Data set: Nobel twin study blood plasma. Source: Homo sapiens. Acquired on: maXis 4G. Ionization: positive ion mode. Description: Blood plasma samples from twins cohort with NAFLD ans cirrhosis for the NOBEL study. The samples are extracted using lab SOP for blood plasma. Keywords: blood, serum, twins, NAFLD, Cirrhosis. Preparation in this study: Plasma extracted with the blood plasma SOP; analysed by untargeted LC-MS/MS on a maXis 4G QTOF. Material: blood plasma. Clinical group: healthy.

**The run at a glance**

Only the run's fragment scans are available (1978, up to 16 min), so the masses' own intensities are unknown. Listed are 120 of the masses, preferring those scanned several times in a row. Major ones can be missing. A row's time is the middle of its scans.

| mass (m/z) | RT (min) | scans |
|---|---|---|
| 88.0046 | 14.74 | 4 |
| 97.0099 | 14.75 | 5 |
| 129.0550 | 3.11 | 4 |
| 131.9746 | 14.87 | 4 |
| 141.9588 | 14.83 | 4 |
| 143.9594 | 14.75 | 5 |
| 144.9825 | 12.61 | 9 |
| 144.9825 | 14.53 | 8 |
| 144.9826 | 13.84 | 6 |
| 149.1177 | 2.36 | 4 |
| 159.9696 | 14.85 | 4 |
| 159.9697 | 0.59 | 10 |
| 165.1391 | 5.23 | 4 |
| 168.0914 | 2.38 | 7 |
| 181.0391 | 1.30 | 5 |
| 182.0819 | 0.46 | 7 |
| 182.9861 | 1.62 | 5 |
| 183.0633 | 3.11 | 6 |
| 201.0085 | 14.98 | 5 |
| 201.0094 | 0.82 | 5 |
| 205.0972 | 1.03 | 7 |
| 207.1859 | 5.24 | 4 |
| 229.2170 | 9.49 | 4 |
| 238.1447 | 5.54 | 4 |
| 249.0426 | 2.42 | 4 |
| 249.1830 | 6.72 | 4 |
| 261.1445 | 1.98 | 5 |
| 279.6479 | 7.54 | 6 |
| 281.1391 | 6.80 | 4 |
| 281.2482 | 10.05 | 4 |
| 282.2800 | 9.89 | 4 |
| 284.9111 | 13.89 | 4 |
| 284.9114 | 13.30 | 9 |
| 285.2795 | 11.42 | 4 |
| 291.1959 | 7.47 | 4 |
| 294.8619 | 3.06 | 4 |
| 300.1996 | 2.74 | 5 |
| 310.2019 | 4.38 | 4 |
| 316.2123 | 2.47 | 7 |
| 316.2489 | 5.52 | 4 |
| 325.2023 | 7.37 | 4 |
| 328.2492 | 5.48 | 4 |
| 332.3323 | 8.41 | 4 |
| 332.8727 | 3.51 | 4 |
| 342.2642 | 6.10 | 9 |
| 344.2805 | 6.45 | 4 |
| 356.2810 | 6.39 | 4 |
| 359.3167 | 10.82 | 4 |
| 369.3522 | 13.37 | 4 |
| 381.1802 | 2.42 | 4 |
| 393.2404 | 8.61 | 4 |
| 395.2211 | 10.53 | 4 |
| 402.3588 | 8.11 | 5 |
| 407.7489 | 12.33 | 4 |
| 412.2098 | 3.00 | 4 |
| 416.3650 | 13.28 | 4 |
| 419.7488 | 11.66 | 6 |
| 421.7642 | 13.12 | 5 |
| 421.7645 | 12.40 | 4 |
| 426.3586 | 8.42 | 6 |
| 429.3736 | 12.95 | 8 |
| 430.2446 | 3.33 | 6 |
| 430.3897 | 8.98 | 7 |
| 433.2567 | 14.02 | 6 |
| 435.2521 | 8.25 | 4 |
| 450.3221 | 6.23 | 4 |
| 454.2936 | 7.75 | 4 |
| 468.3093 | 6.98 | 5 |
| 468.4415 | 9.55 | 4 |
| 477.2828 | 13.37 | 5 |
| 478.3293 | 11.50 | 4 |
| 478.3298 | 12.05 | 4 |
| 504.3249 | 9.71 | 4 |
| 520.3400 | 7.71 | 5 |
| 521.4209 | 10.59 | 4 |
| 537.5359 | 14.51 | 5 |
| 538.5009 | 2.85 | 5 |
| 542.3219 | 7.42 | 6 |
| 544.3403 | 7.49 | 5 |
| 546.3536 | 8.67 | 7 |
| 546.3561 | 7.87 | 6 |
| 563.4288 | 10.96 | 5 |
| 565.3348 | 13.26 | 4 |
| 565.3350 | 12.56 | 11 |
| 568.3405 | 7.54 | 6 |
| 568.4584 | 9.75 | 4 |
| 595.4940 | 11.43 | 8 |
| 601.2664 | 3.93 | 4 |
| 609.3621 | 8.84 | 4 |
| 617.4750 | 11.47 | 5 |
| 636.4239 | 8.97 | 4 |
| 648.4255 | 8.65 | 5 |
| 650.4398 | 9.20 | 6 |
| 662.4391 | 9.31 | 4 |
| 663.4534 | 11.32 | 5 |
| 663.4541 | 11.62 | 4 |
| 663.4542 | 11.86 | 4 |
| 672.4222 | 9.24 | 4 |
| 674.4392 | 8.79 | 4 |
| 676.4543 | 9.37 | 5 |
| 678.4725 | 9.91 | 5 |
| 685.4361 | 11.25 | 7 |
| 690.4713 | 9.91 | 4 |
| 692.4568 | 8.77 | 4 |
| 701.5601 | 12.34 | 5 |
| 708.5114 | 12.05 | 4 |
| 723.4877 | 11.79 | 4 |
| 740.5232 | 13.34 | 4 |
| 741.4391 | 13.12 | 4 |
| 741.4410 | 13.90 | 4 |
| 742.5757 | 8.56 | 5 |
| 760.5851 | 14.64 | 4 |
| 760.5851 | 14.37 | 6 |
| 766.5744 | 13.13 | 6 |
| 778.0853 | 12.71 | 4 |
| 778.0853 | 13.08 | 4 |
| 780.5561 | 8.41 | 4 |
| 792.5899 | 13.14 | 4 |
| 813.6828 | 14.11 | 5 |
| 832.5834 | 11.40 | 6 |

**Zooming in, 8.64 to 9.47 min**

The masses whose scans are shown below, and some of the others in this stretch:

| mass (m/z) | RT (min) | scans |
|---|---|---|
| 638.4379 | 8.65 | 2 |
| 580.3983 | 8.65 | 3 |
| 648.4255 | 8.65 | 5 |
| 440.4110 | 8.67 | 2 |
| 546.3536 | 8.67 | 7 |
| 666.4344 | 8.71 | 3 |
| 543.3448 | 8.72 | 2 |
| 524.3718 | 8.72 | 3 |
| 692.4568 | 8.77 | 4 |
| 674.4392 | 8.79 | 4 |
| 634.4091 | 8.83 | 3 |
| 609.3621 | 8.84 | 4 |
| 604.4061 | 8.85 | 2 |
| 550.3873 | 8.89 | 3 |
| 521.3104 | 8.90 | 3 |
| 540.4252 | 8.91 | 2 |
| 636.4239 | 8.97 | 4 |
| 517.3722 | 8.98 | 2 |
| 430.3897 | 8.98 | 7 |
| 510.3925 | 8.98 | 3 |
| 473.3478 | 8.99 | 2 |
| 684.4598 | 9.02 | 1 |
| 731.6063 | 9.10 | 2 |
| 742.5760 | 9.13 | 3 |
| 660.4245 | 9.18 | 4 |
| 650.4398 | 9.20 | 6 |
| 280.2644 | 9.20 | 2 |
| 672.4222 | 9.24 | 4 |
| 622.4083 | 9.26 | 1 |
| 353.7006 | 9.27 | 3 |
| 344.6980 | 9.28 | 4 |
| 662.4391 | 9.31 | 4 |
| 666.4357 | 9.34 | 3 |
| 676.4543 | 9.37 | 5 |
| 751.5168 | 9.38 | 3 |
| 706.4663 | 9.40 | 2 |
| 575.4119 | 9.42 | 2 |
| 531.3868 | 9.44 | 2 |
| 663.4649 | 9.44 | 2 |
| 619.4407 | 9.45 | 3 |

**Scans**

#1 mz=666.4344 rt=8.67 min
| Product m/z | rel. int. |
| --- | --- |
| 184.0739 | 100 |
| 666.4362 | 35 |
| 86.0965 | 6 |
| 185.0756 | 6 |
Likely the lipid PC 25:1;O2 (C33H64NO10P, [M+H]+). (p = 0.79).
Assigned peaks: m/z 666.4362 precursor; m/z 184.0739 C5H15NO4P+; m/z 86.0965 C5H12N+

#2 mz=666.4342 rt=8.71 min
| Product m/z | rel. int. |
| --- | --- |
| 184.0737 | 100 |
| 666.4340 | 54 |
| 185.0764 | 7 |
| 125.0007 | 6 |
Likely the lipid PC 25:1;O2 (C33H64NO10P, [M+H]+). (p = 0.83).
Assigned peaks: m/z 666.4340 precursor; m/z 184.0737 C5H15NO4P+; m/z 125.0007 C2H6O4P+

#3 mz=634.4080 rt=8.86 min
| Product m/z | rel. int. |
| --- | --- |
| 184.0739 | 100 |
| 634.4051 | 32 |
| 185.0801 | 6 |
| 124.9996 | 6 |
A weak lead: PS 26:0, C32H62NO10P, [M+H-H2O]+. This scan alone may not settle the call. (p = 0.67).
Assigned peaks: m/z 634.4051 precursor; m/z 184.0739 C5H15NO4P+; m/z 124.9996 C2H6O4P+

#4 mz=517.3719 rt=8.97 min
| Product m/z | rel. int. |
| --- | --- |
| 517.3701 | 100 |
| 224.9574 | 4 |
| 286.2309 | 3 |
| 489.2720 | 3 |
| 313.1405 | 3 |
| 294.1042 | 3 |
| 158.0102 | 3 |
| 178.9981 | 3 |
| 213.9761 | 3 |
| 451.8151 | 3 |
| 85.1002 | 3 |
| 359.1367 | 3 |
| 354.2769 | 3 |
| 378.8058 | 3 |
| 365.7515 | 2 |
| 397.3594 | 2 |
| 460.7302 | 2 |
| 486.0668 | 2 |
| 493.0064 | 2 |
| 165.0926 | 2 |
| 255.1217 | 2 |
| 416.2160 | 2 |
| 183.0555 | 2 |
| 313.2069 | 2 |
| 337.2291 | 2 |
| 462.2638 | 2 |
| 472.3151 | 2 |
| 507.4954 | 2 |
Tentative composition C26H54NaO8+. This ion alone may not settle the call.

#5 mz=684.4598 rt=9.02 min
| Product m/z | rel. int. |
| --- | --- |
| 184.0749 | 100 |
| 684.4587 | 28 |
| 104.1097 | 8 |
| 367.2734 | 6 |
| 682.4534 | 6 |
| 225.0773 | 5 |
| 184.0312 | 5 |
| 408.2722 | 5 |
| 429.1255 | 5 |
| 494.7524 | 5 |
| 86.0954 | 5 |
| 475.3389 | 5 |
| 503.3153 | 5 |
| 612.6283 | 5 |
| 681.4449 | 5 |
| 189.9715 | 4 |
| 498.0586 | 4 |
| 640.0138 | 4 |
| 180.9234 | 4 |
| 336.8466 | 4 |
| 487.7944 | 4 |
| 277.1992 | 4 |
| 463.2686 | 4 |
Tentative composition C37H67NO8P+.
Assigned peaks: m/z 503.3153 C26H48O7P+; m/z 225.0773 C11H13O5+; m/z 184.0749 C5H15NO4P+

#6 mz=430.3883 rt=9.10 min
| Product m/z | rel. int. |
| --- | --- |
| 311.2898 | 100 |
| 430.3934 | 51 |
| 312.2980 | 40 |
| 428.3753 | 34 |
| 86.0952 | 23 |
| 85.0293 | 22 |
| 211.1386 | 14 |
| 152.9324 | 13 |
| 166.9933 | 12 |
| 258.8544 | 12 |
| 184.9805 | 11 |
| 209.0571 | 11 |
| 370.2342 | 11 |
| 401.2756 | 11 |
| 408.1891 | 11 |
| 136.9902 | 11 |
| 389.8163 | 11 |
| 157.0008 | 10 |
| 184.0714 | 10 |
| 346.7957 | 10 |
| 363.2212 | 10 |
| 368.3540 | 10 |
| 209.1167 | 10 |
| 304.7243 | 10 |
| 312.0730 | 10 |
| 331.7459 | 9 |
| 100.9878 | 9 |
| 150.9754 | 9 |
Tentative composition C25H52NO4+. This scan alone may not settle the call. Much of the strong signal is not assigned to this ion.

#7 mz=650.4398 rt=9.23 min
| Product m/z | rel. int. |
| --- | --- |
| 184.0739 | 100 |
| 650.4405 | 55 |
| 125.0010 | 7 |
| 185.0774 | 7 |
A weak lead: PC 25:1;O, C33H64NO9P, [M+H]+. (p = 0.54).
Assigned peaks: m/z 650.4405 precursor; m/z 184.0739 C5H15NO4P+; m/z 125.0010 C2H6O4P+

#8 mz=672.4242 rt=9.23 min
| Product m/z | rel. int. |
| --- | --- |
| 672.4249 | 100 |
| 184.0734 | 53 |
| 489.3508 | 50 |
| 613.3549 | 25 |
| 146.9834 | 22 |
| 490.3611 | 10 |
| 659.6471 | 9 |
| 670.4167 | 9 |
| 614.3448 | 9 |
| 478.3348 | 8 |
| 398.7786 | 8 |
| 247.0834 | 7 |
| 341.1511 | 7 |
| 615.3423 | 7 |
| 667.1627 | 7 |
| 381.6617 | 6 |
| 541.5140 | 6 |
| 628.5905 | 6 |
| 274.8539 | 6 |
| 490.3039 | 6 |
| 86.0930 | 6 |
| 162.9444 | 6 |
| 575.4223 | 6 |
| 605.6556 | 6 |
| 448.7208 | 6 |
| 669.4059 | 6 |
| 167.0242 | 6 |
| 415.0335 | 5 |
Appears at about the same time as scan 7, and together they fit one molecule, C33H64NO9P, as [M+H]+ there and [M+Na]+ here. The ion is then C33H64NNaO9P+.

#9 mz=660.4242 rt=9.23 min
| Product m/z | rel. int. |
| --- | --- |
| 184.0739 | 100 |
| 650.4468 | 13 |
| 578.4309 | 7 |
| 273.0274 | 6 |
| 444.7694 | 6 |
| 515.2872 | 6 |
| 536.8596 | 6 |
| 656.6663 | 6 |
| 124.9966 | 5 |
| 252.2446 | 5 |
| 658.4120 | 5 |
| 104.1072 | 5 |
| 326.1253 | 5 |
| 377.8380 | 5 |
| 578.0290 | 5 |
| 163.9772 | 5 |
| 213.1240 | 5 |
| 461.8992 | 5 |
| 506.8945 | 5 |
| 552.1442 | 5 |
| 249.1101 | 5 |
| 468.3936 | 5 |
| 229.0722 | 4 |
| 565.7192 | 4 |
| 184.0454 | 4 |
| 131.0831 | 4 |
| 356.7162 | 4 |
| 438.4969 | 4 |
Tentative composition C34H63NO9P+. (p = 0.75).
Assigned peaks: m/z 229.0722 C10H13O6+; m/z 184.0739 C5H15NO4P+; m/z 104.1072 C5H14NO+

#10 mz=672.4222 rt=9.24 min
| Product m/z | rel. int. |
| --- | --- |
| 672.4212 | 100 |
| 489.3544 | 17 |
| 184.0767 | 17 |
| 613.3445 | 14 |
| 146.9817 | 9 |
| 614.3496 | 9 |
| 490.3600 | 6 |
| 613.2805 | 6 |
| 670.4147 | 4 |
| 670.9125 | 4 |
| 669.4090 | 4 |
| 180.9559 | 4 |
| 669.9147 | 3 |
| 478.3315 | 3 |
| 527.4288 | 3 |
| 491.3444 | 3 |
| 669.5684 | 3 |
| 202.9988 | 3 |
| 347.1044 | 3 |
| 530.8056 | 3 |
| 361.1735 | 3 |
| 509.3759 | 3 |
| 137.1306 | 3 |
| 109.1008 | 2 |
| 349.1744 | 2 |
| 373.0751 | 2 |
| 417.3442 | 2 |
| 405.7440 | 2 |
Appears at about the same time as scan 7, and the two masses fit one molecule, C33H64NO9P, as [M+H]+ there and [M+Na]+ here. That would make the ion C33H64NNaO9P+.

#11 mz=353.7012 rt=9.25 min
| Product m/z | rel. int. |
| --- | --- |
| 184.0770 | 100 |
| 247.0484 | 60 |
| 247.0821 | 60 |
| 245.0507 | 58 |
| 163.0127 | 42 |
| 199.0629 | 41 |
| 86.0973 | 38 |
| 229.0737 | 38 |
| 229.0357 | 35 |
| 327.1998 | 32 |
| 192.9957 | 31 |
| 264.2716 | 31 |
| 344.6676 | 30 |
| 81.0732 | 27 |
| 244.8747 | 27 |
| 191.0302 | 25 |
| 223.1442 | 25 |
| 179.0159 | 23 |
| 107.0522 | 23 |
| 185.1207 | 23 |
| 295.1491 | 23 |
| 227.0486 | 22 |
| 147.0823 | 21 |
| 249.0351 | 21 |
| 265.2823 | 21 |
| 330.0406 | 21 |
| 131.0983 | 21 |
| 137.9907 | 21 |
Small ions: 86.0973 C5H12N+. Possible markers: 86.0973 (leucine or isoleucine immonium). Formula: undetermined. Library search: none.

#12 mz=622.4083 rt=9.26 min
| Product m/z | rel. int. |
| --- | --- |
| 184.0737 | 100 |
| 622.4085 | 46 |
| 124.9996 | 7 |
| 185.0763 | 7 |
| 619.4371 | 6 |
A weak lead: PC 23:1;O, C31H60NO9P, [M+H]+. This scan alone may not settle the call. (p = 0.69).
Assigned peaks: m/z 622.4085 precursor; m/z 184.0737 C5H15NO4P+; m/z 124.9996 C2H6O4P+

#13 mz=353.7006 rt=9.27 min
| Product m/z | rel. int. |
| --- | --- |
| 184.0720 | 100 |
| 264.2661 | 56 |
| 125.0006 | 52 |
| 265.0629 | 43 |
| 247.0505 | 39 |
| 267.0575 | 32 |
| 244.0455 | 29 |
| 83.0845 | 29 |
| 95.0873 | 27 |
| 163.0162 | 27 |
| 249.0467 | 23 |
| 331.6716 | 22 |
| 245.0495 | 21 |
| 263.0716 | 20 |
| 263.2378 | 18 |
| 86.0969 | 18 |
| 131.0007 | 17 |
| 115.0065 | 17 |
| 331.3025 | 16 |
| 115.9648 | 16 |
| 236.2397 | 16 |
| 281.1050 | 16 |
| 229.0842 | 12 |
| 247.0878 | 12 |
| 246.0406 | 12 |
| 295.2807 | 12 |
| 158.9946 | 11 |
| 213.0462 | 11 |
Small ions: 86.0969 C5H12N+. Formula: undetermined. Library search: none.

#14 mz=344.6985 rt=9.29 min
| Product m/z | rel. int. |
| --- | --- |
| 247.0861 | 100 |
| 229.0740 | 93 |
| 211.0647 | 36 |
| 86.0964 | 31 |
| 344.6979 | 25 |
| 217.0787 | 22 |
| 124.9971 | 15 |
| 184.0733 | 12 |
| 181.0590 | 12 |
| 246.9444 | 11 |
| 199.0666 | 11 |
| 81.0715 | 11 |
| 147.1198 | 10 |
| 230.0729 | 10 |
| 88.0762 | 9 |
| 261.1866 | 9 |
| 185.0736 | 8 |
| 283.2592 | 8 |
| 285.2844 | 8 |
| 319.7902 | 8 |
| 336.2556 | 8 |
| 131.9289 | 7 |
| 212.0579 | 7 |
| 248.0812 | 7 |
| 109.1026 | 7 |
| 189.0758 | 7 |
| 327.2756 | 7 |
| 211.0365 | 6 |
Small ions: 109.1026 C8H13+, 88.0762 C4H10NO+, 86.0964 C5H12N+. Formula: undetermined. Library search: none.

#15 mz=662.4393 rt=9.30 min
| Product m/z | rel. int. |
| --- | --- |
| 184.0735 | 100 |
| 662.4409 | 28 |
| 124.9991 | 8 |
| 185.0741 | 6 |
Likely the lipid PS O-28:2 (C34H64NO9P, [M+H]+). (p = 0.72).
Assigned peaks: m/z 662.4409 precursor; m/z 184.0735 C5H15NO4P+

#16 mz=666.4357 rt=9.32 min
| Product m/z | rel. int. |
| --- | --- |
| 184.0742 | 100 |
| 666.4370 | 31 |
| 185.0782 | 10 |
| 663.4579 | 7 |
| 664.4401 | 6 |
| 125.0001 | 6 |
Likely the lipid PC 25:1;O2 (C33H64NO10P, [M+H]+). (p = 0.80).
Assigned peaks: m/z 666.4370 precursor; m/z 184.0742 C5H15NO4P+; m/z 125.0001 C2H6O4P+

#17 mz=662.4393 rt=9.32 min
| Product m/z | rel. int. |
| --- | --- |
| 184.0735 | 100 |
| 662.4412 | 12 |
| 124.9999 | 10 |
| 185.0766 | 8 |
A weak lead: PS 28:0, C34H66NO10P, [M+H-H2O]+. This scan alone may not settle the call. (p = 0.69).
Assigned peaks: m/z 662.4412 precursor; m/z 184.0735 C5H15NO4P+; m/z 124.9999 C2H6O4P+

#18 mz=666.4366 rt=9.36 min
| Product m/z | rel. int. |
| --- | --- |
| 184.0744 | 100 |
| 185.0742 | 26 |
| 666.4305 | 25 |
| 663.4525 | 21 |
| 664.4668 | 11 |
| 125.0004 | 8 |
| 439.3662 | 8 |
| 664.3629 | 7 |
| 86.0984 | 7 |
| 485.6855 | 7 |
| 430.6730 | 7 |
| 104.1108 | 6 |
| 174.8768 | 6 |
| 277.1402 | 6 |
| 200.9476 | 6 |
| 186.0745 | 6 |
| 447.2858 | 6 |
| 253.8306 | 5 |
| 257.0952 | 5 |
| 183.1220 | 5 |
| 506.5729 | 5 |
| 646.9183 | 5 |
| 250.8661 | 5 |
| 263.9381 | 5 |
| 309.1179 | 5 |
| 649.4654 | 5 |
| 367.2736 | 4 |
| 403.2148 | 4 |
C33H65NO10P+; most likely C33H64NO10P as [M+H]+. No structure assigned. (p = 0.76).
Assigned peaks: m/z 666.4305 precursor; m/z 447.2858 C23H44O6P+; m/z 257.0952 C12H18O4P+; m/z 184.0744 C5H15NO4P+; m/z 125.0004 C2H6O4P+

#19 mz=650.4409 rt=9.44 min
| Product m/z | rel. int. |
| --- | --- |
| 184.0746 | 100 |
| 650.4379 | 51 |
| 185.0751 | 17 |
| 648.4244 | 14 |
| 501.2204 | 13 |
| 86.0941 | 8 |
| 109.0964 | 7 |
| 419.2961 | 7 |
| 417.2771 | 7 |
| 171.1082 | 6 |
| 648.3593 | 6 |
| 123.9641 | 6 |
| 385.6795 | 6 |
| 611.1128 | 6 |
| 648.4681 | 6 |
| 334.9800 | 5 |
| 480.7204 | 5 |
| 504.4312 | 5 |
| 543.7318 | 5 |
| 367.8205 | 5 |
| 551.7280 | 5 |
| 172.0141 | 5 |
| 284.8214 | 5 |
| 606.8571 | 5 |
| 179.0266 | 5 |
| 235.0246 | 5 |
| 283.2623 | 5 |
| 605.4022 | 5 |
Likely the lipid PC 25:1;O (C33H64NO9P, [M+H]+). (p = 0.75).
Assigned peaks: m/z 650.4379 precursor; m/z 419.2961 C22H44O5P+; m/z 417.2771 C22H42O5P+; m/z 283.2623 C18H35O2+; m/z 235.0246 C11H7O6+; m/z 184.0746 C5H15NO4P+

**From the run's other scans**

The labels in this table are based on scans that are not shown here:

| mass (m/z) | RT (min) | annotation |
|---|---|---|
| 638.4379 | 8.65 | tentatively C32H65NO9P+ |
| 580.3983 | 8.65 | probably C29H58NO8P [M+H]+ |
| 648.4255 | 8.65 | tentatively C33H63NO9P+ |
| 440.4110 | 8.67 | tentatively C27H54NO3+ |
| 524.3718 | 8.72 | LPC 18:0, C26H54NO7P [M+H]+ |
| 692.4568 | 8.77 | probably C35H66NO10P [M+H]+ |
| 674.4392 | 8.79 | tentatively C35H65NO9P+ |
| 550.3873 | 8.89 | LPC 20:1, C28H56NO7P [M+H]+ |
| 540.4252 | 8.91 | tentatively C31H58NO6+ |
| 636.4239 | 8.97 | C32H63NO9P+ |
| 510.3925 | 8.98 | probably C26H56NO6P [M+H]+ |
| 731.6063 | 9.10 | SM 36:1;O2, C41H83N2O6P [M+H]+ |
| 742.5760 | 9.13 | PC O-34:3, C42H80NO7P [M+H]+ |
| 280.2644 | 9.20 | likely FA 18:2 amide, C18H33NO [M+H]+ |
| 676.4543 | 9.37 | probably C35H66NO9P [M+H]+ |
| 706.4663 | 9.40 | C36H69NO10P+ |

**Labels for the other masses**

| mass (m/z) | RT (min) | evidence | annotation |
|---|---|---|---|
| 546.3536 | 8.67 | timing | probably [M+Na]+ of the molecule that gives 524.3718 (LPC 18:0) |
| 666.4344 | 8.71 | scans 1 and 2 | likely PC 25:1;O2, C33H64NO10P [M+H]+ |
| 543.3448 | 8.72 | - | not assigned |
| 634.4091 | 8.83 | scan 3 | tentatively PS 26:0, C32H62NO10P [M+H-H2O]+ |
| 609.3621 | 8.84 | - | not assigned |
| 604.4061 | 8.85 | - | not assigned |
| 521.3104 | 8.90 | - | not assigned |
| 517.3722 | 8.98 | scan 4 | tentatively C26H54NaO8+, in a PEG-type series, so probably a contaminant |
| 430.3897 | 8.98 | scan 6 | tentatively C25H52NO4+ (the spectrum may be mixed) |
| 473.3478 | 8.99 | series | likely an ethoxylated polymer, in a series 44.026 Da apart in neutral mass |
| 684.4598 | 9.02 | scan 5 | tentatively C37H67NO8P+ |
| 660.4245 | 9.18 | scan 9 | tentatively C34H63NO9P+ |
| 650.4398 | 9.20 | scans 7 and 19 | likely PC 25:1;O, C33H64NO9P [M+H]+ |
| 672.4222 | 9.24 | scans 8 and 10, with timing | probably [M+Na]+ of the molecule that gives 650.4398 (likely PC 25:1;O) |
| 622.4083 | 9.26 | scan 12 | tentatively PC 23:1;O, C31H60NO9P [M+H]+ |
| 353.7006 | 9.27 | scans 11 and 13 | not assigned |
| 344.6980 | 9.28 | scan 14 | not assigned |
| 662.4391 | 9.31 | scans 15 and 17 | likely PS O-28:2, C34H64NO9P [M+H]+ |
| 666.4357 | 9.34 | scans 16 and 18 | likely PC 25:1;O2, C33H64NO10P [M+H]+ |
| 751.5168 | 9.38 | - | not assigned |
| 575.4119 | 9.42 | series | likely an ethoxylated polymer, in a series 44.026 Da apart in neutral mass |
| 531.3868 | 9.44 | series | likely an ethoxylated polymer, in a series 44.026 Da apart in neutral mass |
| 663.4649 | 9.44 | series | likely an ethoxylated polymer, in a series 44.026 Da apart in neutral mass |
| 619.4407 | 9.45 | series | likely an ethoxylated polymer, in a series 44.026 Da apart in neutral mass |

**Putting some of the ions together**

- At 8.72 min, 2 masses probably come from one molecule, LPC 18:0 (C26H54NO7P): 524.3718 [M+H]+ and 546.3536 [M+Na]+.
- At 9.20 min, 2 masses probably come from one molecule, likely PC 25:1;O (C33H64NO9P): 650.4398 [M+H]+ and 672.4222 [M+Na]+.